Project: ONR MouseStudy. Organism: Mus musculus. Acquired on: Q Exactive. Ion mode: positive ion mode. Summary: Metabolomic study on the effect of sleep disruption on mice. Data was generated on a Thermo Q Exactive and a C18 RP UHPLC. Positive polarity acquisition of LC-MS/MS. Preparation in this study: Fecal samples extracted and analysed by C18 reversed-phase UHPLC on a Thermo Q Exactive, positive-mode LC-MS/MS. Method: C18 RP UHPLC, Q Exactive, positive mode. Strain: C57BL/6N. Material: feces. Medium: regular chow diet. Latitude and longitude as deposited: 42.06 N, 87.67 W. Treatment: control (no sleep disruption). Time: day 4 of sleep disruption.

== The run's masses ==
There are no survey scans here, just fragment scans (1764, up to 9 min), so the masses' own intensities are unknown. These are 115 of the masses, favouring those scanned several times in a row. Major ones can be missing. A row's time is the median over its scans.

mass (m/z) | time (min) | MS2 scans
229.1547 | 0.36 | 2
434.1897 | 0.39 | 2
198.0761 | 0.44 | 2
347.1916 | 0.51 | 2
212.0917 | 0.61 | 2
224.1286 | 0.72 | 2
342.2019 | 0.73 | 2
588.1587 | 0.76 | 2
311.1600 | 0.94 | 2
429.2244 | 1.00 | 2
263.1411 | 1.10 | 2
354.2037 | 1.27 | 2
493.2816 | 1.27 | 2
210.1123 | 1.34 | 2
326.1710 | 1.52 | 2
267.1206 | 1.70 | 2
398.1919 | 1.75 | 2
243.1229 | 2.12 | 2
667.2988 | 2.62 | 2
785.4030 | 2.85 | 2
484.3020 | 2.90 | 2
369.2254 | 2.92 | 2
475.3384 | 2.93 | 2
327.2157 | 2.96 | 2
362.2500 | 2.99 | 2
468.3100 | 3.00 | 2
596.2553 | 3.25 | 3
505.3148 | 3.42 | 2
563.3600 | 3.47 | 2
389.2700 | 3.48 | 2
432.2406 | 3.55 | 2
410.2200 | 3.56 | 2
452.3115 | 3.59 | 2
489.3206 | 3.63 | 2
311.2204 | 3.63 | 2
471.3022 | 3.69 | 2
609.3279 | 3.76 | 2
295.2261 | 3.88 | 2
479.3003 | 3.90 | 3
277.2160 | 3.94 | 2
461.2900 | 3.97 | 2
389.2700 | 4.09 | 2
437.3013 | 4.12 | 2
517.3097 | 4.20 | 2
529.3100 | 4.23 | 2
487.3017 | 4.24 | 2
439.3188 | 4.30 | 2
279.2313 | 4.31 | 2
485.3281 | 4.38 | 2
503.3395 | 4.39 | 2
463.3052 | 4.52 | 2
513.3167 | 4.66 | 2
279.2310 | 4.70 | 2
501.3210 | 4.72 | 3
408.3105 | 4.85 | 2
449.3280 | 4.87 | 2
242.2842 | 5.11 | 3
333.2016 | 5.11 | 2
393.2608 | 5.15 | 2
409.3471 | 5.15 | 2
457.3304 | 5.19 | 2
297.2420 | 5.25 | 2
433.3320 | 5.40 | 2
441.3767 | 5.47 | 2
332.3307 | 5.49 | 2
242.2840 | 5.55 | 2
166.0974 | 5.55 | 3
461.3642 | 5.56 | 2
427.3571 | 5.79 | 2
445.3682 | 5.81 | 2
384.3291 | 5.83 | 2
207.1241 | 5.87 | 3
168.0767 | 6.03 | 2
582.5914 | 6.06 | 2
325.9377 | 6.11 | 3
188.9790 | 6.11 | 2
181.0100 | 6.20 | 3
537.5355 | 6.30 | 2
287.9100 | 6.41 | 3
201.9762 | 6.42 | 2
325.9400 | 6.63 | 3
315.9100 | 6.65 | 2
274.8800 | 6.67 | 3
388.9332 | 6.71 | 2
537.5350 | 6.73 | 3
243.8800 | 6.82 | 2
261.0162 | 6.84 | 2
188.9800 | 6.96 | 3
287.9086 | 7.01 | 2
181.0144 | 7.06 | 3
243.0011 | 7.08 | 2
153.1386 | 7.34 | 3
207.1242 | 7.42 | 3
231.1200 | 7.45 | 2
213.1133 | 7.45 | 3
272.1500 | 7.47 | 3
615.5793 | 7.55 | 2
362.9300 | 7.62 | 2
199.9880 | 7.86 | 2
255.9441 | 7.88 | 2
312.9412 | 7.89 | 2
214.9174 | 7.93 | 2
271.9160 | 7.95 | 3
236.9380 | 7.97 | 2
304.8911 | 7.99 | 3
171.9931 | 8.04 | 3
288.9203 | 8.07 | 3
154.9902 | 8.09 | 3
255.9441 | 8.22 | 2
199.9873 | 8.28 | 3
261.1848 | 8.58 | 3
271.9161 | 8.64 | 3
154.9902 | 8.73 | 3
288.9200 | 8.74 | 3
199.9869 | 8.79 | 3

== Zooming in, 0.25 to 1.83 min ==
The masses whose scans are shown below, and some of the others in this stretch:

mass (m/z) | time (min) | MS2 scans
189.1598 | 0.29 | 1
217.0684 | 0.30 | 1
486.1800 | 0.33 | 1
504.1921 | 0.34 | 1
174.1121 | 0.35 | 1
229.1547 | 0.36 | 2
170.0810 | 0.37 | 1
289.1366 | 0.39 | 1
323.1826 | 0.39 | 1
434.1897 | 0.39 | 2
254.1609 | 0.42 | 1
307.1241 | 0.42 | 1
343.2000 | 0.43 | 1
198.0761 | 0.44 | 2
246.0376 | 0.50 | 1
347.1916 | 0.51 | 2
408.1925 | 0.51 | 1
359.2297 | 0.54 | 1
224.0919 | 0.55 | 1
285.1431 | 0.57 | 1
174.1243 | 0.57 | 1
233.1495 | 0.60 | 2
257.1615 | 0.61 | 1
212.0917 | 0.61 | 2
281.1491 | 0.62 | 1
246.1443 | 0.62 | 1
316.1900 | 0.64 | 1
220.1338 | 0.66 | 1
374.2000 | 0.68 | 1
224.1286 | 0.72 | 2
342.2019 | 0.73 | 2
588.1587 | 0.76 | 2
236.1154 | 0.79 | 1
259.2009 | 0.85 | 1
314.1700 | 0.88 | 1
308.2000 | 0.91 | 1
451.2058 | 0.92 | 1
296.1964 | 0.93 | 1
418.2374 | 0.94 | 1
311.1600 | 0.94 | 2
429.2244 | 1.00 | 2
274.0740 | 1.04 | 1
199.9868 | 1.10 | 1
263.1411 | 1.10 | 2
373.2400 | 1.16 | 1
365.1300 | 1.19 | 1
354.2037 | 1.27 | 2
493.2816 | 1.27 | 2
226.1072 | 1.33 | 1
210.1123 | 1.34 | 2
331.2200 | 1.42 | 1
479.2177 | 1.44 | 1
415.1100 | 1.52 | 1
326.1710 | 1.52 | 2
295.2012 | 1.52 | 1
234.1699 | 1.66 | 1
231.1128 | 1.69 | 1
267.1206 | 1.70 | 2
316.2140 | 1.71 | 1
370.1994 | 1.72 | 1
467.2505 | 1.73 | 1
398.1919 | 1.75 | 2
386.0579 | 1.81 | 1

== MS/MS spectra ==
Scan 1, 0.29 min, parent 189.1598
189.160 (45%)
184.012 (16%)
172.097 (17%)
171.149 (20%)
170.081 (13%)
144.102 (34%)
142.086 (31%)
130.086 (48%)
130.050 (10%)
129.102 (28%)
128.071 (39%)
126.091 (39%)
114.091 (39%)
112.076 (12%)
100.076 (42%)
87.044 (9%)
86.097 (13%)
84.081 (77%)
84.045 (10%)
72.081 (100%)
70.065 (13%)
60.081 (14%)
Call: The ion is C9H21N2O2+.
Assigned peaks:
189.160 precursor
171.149 C9H19N2O+ (H2O lost)
144.102 C7H14NO2+ (C2H7N lost)
130.086 C6H12NO2+ (C3H9N lost)
129.102 C6H13N2O+ (C3H8O lost)
126.091 C7H12NO+
114.091 C6H12NO+ (C3H9NO lost)
112.076 C6H10NO+
100.076 C5H10NO+ (C4H11NO lost)
87.044 C4H7O2+
86.097 C5H12N+
84.081 C5H10N+
84.045 C4H6NO+
72.081 C4H10N+
70.065 C4H8N+
60.081 C3H10N+

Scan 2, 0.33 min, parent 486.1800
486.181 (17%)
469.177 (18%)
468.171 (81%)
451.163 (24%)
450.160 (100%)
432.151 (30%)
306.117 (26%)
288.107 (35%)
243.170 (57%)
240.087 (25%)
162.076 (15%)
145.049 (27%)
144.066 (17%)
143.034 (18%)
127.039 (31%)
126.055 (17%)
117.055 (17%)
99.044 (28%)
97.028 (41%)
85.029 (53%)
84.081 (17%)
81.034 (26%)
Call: The ion is C18H32NO14+.
Assigned peaks:
486.181 precursor
468.171 C18H30NO13+ (H2O lost)
450.160 C18H28NO12+ (2 H2O lost)
432.151 C18H26NO11+ (3 H2O lost)
306.117 C12H20NO8+
288.107 C12H18NO7+
240.087 C11H14NO5+
162.076 C6H12NO4+
145.049 C6H9O4+
144.066 C6H10NO3+
143.034 C6H7O4+
127.039 C6H7O3+
126.055 C6H8NO2+
117.055 C5H9O3+
99.044 C5H7O2+
97.028 C5H5O2+
85.029 C4H5O2+
84.081 C5H10N+
81.034 C5H5O+

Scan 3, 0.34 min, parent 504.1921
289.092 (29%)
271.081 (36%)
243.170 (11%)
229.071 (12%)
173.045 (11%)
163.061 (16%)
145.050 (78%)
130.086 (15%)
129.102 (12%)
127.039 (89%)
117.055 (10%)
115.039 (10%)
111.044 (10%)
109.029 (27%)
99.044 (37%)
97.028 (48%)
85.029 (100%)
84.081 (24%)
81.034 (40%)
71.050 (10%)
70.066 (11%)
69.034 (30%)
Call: The ion is C18H34NO15+.
Assigned peaks:
271.081 C12H15O7+
229.071 C10H13O6+
173.045 C7H9O5+
163.061 C6H11O5+
145.050 C6H9O4+
127.039 C6H7O3+
117.055 C5H9O3+
115.039 C5H7O3+
111.044 C6H7O2+
109.029 C6H5O2+
99.044 C5H7O2+
97.028 C5H5O2+
85.029 C4H5O2+
81.034 C5H5O+
71.050 C4H7O+
69.034 C4H5O+

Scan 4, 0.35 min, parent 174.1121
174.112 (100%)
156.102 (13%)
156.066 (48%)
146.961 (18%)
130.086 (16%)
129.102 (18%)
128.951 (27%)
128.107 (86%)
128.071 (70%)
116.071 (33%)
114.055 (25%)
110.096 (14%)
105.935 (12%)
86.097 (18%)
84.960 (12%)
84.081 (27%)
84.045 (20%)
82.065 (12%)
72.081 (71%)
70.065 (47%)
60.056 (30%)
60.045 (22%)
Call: C8H16NO3+; most likely C8H15NO3 as [M+H]+. No structure assigned.
Assigned peaks:
174.112 precursor
156.102 C8H14NO2+ (H2O lost)
130.086 C6H12NO2+ (C2H4O lost)
128.107 C7H14NO+ (CH2O2 lost)
128.071 C6H10NO2+ (C2H6O lost)
116.071 C5H10NO2+ (C3H6O lost)
114.055 C5H8NO2+ (C3H8O lost)
110.096 C7H12N+ (CH2O2 + H2O lost)
86.097 C5H12N+ (C3H4O3 lost)
84.081 C5H10N+ (C3H6O3 lost)
84.045 C4H6NO+ (C4H10O2 lost)
82.065 C5H8N+ (C3H8O3 lost)
72.081 C4H10N+
70.065 C4H8N+
60.045 C2H6NO+

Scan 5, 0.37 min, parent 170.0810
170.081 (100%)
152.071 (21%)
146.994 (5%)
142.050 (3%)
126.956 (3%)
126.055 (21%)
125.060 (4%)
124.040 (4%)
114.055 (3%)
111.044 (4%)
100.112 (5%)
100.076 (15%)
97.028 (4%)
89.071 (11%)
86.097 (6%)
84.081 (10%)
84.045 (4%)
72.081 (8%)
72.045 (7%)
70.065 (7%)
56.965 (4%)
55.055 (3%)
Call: The ion is C8H12NO3+.
Assigned peaks:
170.081 precursor
152.071 C8H10NO2+ (H2O lost)
142.050 C6H8NO3+ (C2H4 lost)
126.055 C6H8NO2+ (C2H4O lost)
125.060 C7H9O2+ (CH3NO lost)
124.040 C6H6NO2+ (C2H6O lost)
114.055 C5H8NO2+ (C3H4O lost)
111.044 C6H7O2+ (C2H5NO lost)
100.076 C5H10NO+ (C3H2O2 lost)
97.028 C5H5O2+ (C3H7NO lost)
86.097 C5H12N+ (C3O3 lost)
84.081 C5H10N+ (C3H2O3 lost)
84.045 C4H6NO+ (C4H6O2 lost)
72.081 C4H10N+ (C4H2O3 lost)
72.045 C3H6NO+ (C5H6O2 lost)
70.065 C4H8N+
55.055 C4H7+

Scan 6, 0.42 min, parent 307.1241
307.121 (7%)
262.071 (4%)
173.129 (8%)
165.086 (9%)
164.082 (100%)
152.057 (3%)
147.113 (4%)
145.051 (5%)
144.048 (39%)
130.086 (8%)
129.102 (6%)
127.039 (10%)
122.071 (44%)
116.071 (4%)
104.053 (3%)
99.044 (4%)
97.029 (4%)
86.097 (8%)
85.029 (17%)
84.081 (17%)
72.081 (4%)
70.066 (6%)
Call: C14H19N4O2S+; most likely C14H19N4O2S as [M]+. No structure assigned.
Assigned peaks:
307.121 precursor
164.082 C8H10N3O+
144.048 C6H10NOS+
130.086 C6H12NO2+
129.102 C6H13N2O+
122.071 C6H8N3+
86.097 C5H12N+
85.029 C4H5O2+
84.081 C5H10N+
72.081 C4H10N+
70.066 C4H8N+
Chance of each structure for C14H19N4O2S [M]+:
CC(=O)Nc1nc(C)ncc1C[n+]1csc(CCO)c1C (in silico), p=0.20
CC(=O)OCCc1sc[n+](Cc2cnc(C)nc2N)c1C, p=0.07
none of these, p=0.73

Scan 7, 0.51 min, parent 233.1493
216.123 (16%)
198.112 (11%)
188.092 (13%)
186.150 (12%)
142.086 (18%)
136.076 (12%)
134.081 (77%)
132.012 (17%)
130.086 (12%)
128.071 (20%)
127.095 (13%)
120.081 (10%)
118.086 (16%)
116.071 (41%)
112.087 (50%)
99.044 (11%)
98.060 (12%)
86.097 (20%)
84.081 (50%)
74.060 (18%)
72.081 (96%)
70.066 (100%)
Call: C10H21N2O4+; most likely C10H20N2O4 as [M+H]+. No structure assigned.
Assigned peaks:
216.123 C10H18NO4+ (NH3 lost)
198.112 C10H16NO3+ (H2O + NH3 lost)
188.092 C8H14NO4+ (C2H7N lost)
142.086 C7H12NO2+ (C3H9NO2 lost)
136.076 C8H10NO+
134.081 C5H12NO3+ (C5H9NO lost)
130.086 C6H12NO2+
128.071 C6H10NO2+
120.081 C8H10N+
118.086 C5H12NO2+
116.071 C5H10NO2+
99.044 C5H7O2+
98.060 C5H8NO+
86.097 C5H12N+
84.081 C5H10N+
74.060 C3H8NO+
72.081 C4H10N+
70.066 C4H8N+

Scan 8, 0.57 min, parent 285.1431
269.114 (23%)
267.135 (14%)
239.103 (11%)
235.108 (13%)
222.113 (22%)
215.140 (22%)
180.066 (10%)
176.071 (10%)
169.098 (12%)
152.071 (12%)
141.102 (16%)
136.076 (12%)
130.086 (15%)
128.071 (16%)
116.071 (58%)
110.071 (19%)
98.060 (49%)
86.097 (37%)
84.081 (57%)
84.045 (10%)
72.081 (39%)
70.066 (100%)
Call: The ion is C13H21N2O5+.
Assigned peaks:
269.114 C12H17N2O5+ (CH4 lost)
267.135 C13H19N2O4+ (H2O lost)
239.103 C11H15N2O4+ (C2H6O lost)
235.108 C12H15N2O3+
222.113 C12H16NO3+ (CH5NO2 lost)
215.140 C10H19N2O3+ (C3H2O2 lost)
180.066 C9H10NO3+
176.071 C10H10NO2+
169.098 C8H13N2O2+
152.071 C8H10NO2+
141.102 C7H13N2O+
136.076 C8H10NO+
130.086 C6H12NO2+
128.071 C6H10NO2+
116.071 C5H10NO2+
98.060 C5H8NO+
86.097 C5H12N+
84.081 C5H10N+
84.045 C4H6NO+
72.081 C4H10N+
70.066 C4H8N+

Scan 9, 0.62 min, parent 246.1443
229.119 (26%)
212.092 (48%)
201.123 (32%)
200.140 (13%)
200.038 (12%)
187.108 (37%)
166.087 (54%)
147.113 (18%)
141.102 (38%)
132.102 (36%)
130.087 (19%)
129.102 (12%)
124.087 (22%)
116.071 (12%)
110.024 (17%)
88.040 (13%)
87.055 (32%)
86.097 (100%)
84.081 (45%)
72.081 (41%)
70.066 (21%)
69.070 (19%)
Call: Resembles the [M+H]+ spectrum of aspartylleucine (CC(C)CC(NC(=O)C(N)CC(=O)O)C(=O)O, m/z 247.1288); the precursor differs by +HN -O. So [M+H]+ of C10H19N3O4. The link is tentative.
Assigned peaks:
229.119 C10H17N2O4+ (NH3 lost)
201.123 C9H17N2O3+ (CH3NO lost)
200.140 C9H18N3O2+ (CH2O2 lost)
187.108 C8H15N2O3+ (C2H5NO lost)
166.087 C9H12NO2+
141.102 C7H13N2O+
132.102 C6H14NO2+
129.102 C6H13N2O+
116.071 C5H10NO2+
110.024 C5H4NO2+
88.040 C3H6NO2+
87.055 C3H7N2O+
86.097 C5H12N+
84.081 C5H10N+
72.081 C4H10N+
70.066 C4H8N+
69.070 C5H9+

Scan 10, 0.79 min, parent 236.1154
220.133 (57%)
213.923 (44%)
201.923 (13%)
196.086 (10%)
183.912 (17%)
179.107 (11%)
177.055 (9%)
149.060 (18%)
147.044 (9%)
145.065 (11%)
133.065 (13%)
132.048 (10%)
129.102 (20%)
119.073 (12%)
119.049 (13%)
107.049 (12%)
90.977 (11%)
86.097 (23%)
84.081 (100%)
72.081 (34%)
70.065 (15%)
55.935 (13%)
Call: Low-mass fragments fit 86.097 C5H12N+, 84.081 C5H10N+, 72.081 C4H10N+, 70.065 C4H8N+. Commonly read as 86.097 (leucine or isoleucine immonium), 84.081 (lysine or pipecolate immonium), though other structures fit. No formula scored well. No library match.

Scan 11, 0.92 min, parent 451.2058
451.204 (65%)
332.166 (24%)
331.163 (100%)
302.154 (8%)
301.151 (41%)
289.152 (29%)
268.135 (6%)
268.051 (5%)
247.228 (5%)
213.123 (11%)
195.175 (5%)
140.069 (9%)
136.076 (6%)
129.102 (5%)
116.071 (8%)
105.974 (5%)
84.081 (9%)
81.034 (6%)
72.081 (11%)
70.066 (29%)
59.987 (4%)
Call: Losses from the precursor: C6H10O5 to 289.152. Low-mass fragments fit 116.071 C5H10NO2+, 84.081 C5H10N+, 72.081 C4H10N+, 70.066 C4H8N+. Commonly read as 70.066 (proline immonium), though other structures fit. No formula scored well. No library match.

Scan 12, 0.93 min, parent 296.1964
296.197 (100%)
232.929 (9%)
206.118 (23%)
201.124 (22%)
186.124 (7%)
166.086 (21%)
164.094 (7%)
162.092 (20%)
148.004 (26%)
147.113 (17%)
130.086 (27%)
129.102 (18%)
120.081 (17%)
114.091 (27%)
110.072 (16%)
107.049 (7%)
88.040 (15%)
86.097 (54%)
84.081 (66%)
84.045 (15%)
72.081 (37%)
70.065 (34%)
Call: Low-mass fragments fit 120.081 C8H10N+, 88.040 C3H6NO2+, 86.097 C5H12N+, 84.081 C5H10N+, 84.045 C4H6NO+, 72.081 C4H10N+, 70.065 C4H8N+. Commonly read as 120.081 (phenylalanine immonium), 86.097 (leucine or isoleucine immonium), 84.081 (lysine or pipecolate immonium), though other structures fit. Ranked ion formulas (unconfirmed): C15H26N3O3+, score 0.47. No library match.

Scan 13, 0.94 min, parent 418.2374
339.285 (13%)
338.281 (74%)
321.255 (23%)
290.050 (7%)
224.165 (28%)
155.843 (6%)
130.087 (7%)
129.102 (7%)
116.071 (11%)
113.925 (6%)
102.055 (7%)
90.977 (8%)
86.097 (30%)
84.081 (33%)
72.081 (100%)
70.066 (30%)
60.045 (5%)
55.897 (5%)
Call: Losses from the precursor: SO3 to 338.281. Low-mass fragments fit 116.071 C5H10NO2+, 102.055 C4H8NO2+, 86.097 C5H12N+, 84.081 C5H10N+, 72.081 C4H10N+, 70.066 C4H8N+, 60.045 C2H6NO+. Commonly read as 86.097 (leucine or isoleucine immonium), 84.081 (lysine or pipecolate immonium), 70.066 (proline immonium), though other structures fit. Ranked ion formulas (unconfirmed): C19H36N3O5S+, score 0.15. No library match.

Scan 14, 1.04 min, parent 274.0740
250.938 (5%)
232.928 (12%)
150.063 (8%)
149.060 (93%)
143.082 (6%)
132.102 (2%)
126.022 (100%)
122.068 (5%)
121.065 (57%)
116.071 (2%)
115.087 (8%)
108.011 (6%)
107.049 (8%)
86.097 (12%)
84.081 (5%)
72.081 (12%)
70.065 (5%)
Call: C11H16NO5S+; most likely C11H15NO5S as [M+H]+. No structure assigned.
Assigned peaks:
149.060 C9H9O2+
126.022 C2H8NO3S+
121.065 C8H9O+
108.011 C2H6NO2S+
107.049 C7H7O+
86.097 C5H12N+
84.081 C5H10N+
72.081 C4H10N+
70.065 C4H8N+
Chance of each structure for C11H15NO5S [M+H]+:
O=C(CCc1cccc(O)c1)NCCS(=O)(=O)O (in silico), p=0.19
none of these, p=0.81

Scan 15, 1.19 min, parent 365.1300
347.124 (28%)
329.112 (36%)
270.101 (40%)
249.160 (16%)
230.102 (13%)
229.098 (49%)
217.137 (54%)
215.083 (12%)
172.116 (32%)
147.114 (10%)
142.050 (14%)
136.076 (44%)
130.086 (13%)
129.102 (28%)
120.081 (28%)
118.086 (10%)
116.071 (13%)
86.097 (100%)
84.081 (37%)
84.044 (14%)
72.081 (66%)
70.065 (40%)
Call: Low-mass fragments fit 142.050 C6H8NO3+, 120.081 C8H10N+, 118.086 C5H12NO2+, 116.071 C5H10NO2+, 86.097 C5H12N+, 84.081 C5H10N+, 84.044 C4H6NO+, 72.081 C4H10N+, 70.065 C4H8N+. Commonly read as 120.081 (phenylalanine immonium), 86.097 (leucine or isoleucine immonium), 84.081 (lysine or pipecolate immonium), though other structures fit. No formula scored well. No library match.

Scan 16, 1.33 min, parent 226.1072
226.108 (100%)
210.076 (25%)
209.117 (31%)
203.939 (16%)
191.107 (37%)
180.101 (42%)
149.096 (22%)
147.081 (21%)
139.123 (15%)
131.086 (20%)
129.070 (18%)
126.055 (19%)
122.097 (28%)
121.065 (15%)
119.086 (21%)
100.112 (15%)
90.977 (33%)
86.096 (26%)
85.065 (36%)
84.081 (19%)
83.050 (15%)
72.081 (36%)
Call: C11H16NO4+; most likely C11H15NO4 as [M+H]+. No structure assigned.
Assigned peaks:
226.108 precursor
210.076 C10H12NO4+ (CH4 lost)
180.101 C10H14NO2+ (CH2O2 lost)
149.096 C10H13O+ (CH3NO3 lost)
147.081 C10H11O+ (CH5NO3 lost)
131.086 C10H11+ (CH5NO4 lost)
129.070 C10H9+
126.055 C6H8NO2+
122.097 C8H12N+
121.065 C8H9O+
119.086 C9H11+
86.096 C5H12N+
85.065 C5H9O+
84.081 C5H10N+
83.050 C5H7O+
72.081 C4H10N+

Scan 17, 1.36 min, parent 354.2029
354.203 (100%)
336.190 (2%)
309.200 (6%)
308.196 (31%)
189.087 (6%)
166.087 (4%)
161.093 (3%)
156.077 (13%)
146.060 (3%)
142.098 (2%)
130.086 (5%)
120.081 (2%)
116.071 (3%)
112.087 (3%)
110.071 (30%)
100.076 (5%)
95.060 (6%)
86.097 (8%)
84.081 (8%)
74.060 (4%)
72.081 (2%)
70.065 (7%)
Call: C17H28N3O5+; most likely C17H27N3O5 as [M+H]+. No structure assigned.
Assigned peaks:
354.203 precursor
336.190 C17H26N3O4+ (H2O lost)
308.196 C16H26N3O3+ (CH2O2 lost)
189.087 C7H13N2O4+
166.087 C9H12NO2+
161.093 C6H13N2O3+
156.077 C6H10N3O2+
146.060 C9H8NO+
142.098 C6H12N3O+
130.086 C6H12NO2+
120.081 C8H10N+
116.071 C5H10NO2+
112.087 C5H10N3+
110.071 C5H8N3+
100.076 C5H10NO+
95.060 C5H7N2+
86.097 C5H12N+
84.081 C5H10N+
74.060 C3H8NO+
72.081 C4H10N+
70.065 C4H8N+

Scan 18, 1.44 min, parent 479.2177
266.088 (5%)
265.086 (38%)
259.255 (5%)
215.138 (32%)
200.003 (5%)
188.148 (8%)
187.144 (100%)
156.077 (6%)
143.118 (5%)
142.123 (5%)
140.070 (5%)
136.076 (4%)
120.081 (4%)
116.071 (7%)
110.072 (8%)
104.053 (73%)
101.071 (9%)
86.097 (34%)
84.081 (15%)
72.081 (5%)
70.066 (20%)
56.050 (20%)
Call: C19H35N4O8S+; most likely C19H34N4O8S as [M+H]+. No structure assigned.
Assigned peaks:
265.086 C9H17N2O5S+
215.138 C10H19N2O3+
187.144 C9H19N2O2+
156.077 C6H10N3O2+
143.118 C7H15N2O+
142.123 C8H16NO+
136.076 C8H10NO+
120.081 C8H10N+
116.071 C5H10NO2+
110.072 C5H8N3+
104.053 C4H10NS+
101.071 C4H9N2O+
86.097 C5H12N+
84.081 C5H10N+
72.081 C4H10N+
70.066 C4H8N+
56.050 C3H6N+

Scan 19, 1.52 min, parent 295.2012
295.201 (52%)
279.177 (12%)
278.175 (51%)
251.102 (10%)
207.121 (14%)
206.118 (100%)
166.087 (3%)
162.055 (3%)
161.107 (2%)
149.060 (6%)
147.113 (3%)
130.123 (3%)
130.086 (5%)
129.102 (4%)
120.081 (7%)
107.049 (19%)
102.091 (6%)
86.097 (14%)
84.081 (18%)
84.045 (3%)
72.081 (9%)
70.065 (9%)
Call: The ion is C16H27N2O3+.
Assigned peaks:
295.201 precursor
278.175 C16H24NO3+ (NH3 lost)
206.118 C12H16NO2+ (C4H11NO lost)
149.060 C9H9O2+
130.086 C6H12NO2+
120.081 C8H10N+
107.049 C7H7O+
102.091 C5H12NO+
86.097 C5H12N+
84.081 C5H10N+
72.081 C4H10N+
70.065 C4H8N+

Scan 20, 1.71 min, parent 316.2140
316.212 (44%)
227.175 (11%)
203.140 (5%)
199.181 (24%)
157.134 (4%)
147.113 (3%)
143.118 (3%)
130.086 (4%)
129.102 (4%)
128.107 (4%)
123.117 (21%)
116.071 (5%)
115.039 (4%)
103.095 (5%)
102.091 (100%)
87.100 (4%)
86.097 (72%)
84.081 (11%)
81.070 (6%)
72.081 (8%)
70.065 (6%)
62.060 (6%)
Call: Ion formula probably C16H30NO5+. This scan alone may not settle the call.
Assigned peaks:
316.212 precursor
130.086 C6H12NO2+
128.107 C7H14NO+
123.117 C9H15+
116.071 C5H10NO2+
102.091 C5H12NO+
86.097 C5H12N+
84.081 C5H10N+
81.070 C6H9+
72.081 C4H10N+
70.065 C4H8N+
62.060 C2H8NO+

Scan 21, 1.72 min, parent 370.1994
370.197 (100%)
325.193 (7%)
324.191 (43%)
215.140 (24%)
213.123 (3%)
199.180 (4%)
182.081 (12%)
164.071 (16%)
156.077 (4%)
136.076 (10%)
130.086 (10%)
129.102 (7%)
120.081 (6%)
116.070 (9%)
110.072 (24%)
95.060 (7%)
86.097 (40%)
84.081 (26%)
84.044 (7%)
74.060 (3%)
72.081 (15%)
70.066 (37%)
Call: C17H28N3O6+; most likely C17H27N3O6 as [M+H]+. No structure assigned. This scan alone may not settle the call.
Assigned peaks:
370.197 precursor
324.191 C16H26N3O4+ (CH2O2 lost)
215.140 C10H19N2O3+
213.123 C10H17N2O3+
199.180 C11H23N2O+
182.081 C9H12NO3+
164.071 C9H10NO2+
156.077 C6H10N3O2+
136.076 C8H10NO+
130.086 C6H12NO2+
129.102 C6H13N2O+
120.081 C8H10N+
116.070 C5H10NO2+
110.072 C5H8N3+
95.060 C5H7N2+
86.097 C5H12N+
84.081 C5H10N+
84.044 C4H6NO+
74.060 C3H8NO+
72.081 C4H10N+
70.066 C4H8N+
Chance of each structure for C17H27N3O6 [M+H]+:
O=C(O)CCCCCCCCC(O)C(=O)NC(Cc1cnc[nH]1)C(=O)O (in silico), p=0.06
O=C(O)CCCCCCCC(O)CC(=O)NC(Cc1cnc[nH]1)C(=O)O (in silico), p=0.04
none of these, p=0.90

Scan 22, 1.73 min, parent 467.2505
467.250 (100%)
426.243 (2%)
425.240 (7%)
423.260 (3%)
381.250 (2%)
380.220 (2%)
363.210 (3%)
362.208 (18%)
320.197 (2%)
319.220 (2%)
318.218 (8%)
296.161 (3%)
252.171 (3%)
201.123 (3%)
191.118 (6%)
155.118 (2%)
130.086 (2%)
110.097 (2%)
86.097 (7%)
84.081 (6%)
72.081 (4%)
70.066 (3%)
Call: Ion formula probably C22H35N4O7+.
Assigned peaks:
467.250 precursor
425.240 C20H33N4O6+ (C2H2O lost)
423.260 C21H35N4O5+ (CO2 lost)
381.250 C19H33N4O4+ (C3H2O3 lost)
380.220 C19H30N3O5+ (C3H5NO2 lost)
362.208 C19H28N3O4+
320.197 C17H26N3O3+
318.218 C18H28N3O2+
296.161 C14H22N3O4+
252.171 C13H22N3O2+
201.123 C9H17N2O3+
191.118 C11H15N2O+
155.118 C8H15N2O+
130.086 C6H12NO2+
110.097 C7H12N+
86.097 C5H12N+
84.081 C5H10N+
72.081 C4H10N+
70.066 C4H8N+
Chance of each structure for C22H34N4O7 [M+H]+:
CC(=O)NC(CCCCN=c1ccn(CCCCC(NC(C)=O)C(=O)O)c(C)c1O)C(=O)O, p=0.23
none of these, p=0.77

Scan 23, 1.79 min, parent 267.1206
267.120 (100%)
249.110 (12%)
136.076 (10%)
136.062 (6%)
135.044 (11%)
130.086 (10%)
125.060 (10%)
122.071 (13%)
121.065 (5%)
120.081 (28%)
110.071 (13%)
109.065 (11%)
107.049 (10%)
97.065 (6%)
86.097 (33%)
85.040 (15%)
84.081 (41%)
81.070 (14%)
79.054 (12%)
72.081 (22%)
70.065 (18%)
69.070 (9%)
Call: Losses from the precursor: H2O to 249.110. Ranked ion formulas (unconfirmed): C10H15N6O3+, score 0.69. The first would be C10H14N6O3 as [M+H]+. If C10H15N6O3+: assigned ions: 249.110 C10H13N6O2+, 136.062 C5H6N5+, 130.086 C6H12NO2+, 122.071 C6H8N3+, 110.071 C5H8N3+, 97.065 C6H9O+, 86.097 C5H12N+, 85.040 C3H5N2O+, 84.081 C5H10N+, 81.070 C6H9+, 79.054 C6H7+, 72.081 C4H10N+, 70.065 C4H8N+, 69.070 C5H9+. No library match.

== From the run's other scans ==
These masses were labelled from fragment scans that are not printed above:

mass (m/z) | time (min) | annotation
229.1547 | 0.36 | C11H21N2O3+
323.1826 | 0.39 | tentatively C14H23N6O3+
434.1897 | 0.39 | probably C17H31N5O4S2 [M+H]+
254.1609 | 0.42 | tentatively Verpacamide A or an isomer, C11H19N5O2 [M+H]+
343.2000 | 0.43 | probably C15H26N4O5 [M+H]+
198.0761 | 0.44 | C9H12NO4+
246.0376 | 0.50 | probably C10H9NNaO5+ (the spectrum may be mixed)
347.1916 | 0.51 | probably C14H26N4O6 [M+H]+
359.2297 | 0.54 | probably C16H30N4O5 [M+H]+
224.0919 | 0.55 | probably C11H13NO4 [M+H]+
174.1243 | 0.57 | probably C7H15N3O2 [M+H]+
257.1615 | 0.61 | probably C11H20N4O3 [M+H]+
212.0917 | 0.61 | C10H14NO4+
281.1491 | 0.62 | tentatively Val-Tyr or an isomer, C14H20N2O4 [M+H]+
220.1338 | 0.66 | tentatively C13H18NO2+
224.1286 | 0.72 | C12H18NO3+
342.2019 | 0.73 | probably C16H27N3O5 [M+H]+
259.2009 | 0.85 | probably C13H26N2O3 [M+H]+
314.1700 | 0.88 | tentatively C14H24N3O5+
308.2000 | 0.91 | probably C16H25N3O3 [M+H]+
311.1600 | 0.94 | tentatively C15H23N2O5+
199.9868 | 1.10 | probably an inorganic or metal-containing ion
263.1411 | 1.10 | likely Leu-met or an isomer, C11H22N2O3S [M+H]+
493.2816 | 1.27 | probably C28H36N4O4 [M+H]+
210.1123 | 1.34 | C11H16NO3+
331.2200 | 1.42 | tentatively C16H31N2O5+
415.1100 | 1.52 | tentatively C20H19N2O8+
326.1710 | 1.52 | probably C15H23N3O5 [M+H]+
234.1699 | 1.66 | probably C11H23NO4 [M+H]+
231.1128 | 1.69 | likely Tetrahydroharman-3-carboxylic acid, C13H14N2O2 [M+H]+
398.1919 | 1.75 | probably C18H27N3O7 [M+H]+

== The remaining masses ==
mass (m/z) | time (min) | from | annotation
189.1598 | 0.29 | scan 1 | C9H21N2O2+
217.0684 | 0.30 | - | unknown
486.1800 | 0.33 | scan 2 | C18H32NO14+
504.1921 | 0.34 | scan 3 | C18H34NO15+
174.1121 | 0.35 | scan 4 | probably C8H15NO3 [M+H]+
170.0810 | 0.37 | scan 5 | C8H12NO3+
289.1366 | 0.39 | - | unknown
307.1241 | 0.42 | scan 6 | probably C14H19N4O2S [M]+
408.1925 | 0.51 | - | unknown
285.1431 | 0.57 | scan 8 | C13H21N2O5+
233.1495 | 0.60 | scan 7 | probably C10H20N2O4 [M+H]+
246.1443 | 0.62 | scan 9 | probably C10H19N3O4 [M+H]+
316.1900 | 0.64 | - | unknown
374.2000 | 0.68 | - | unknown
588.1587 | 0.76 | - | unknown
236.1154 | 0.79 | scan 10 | unknown
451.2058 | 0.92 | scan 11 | unknown
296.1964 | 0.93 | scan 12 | unknown
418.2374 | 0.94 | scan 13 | unknown
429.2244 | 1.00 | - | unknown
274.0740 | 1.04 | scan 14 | probably C11H15NO5S [M+H]+
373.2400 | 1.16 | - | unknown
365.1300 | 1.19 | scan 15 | unknown
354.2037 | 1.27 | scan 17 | probably C17H27N3O5 [M+H]+
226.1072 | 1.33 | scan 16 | probably C11H15NO4 [M+H]+
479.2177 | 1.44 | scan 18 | probably C19H34N4O8S [M+H]+
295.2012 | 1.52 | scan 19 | C16H27N2O3+
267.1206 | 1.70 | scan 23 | unknown
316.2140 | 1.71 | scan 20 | tentatively C16H30NO5+
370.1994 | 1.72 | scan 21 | probably C17H27N3O6 [M+H]+
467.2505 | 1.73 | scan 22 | tentatively C22H35N4O7+
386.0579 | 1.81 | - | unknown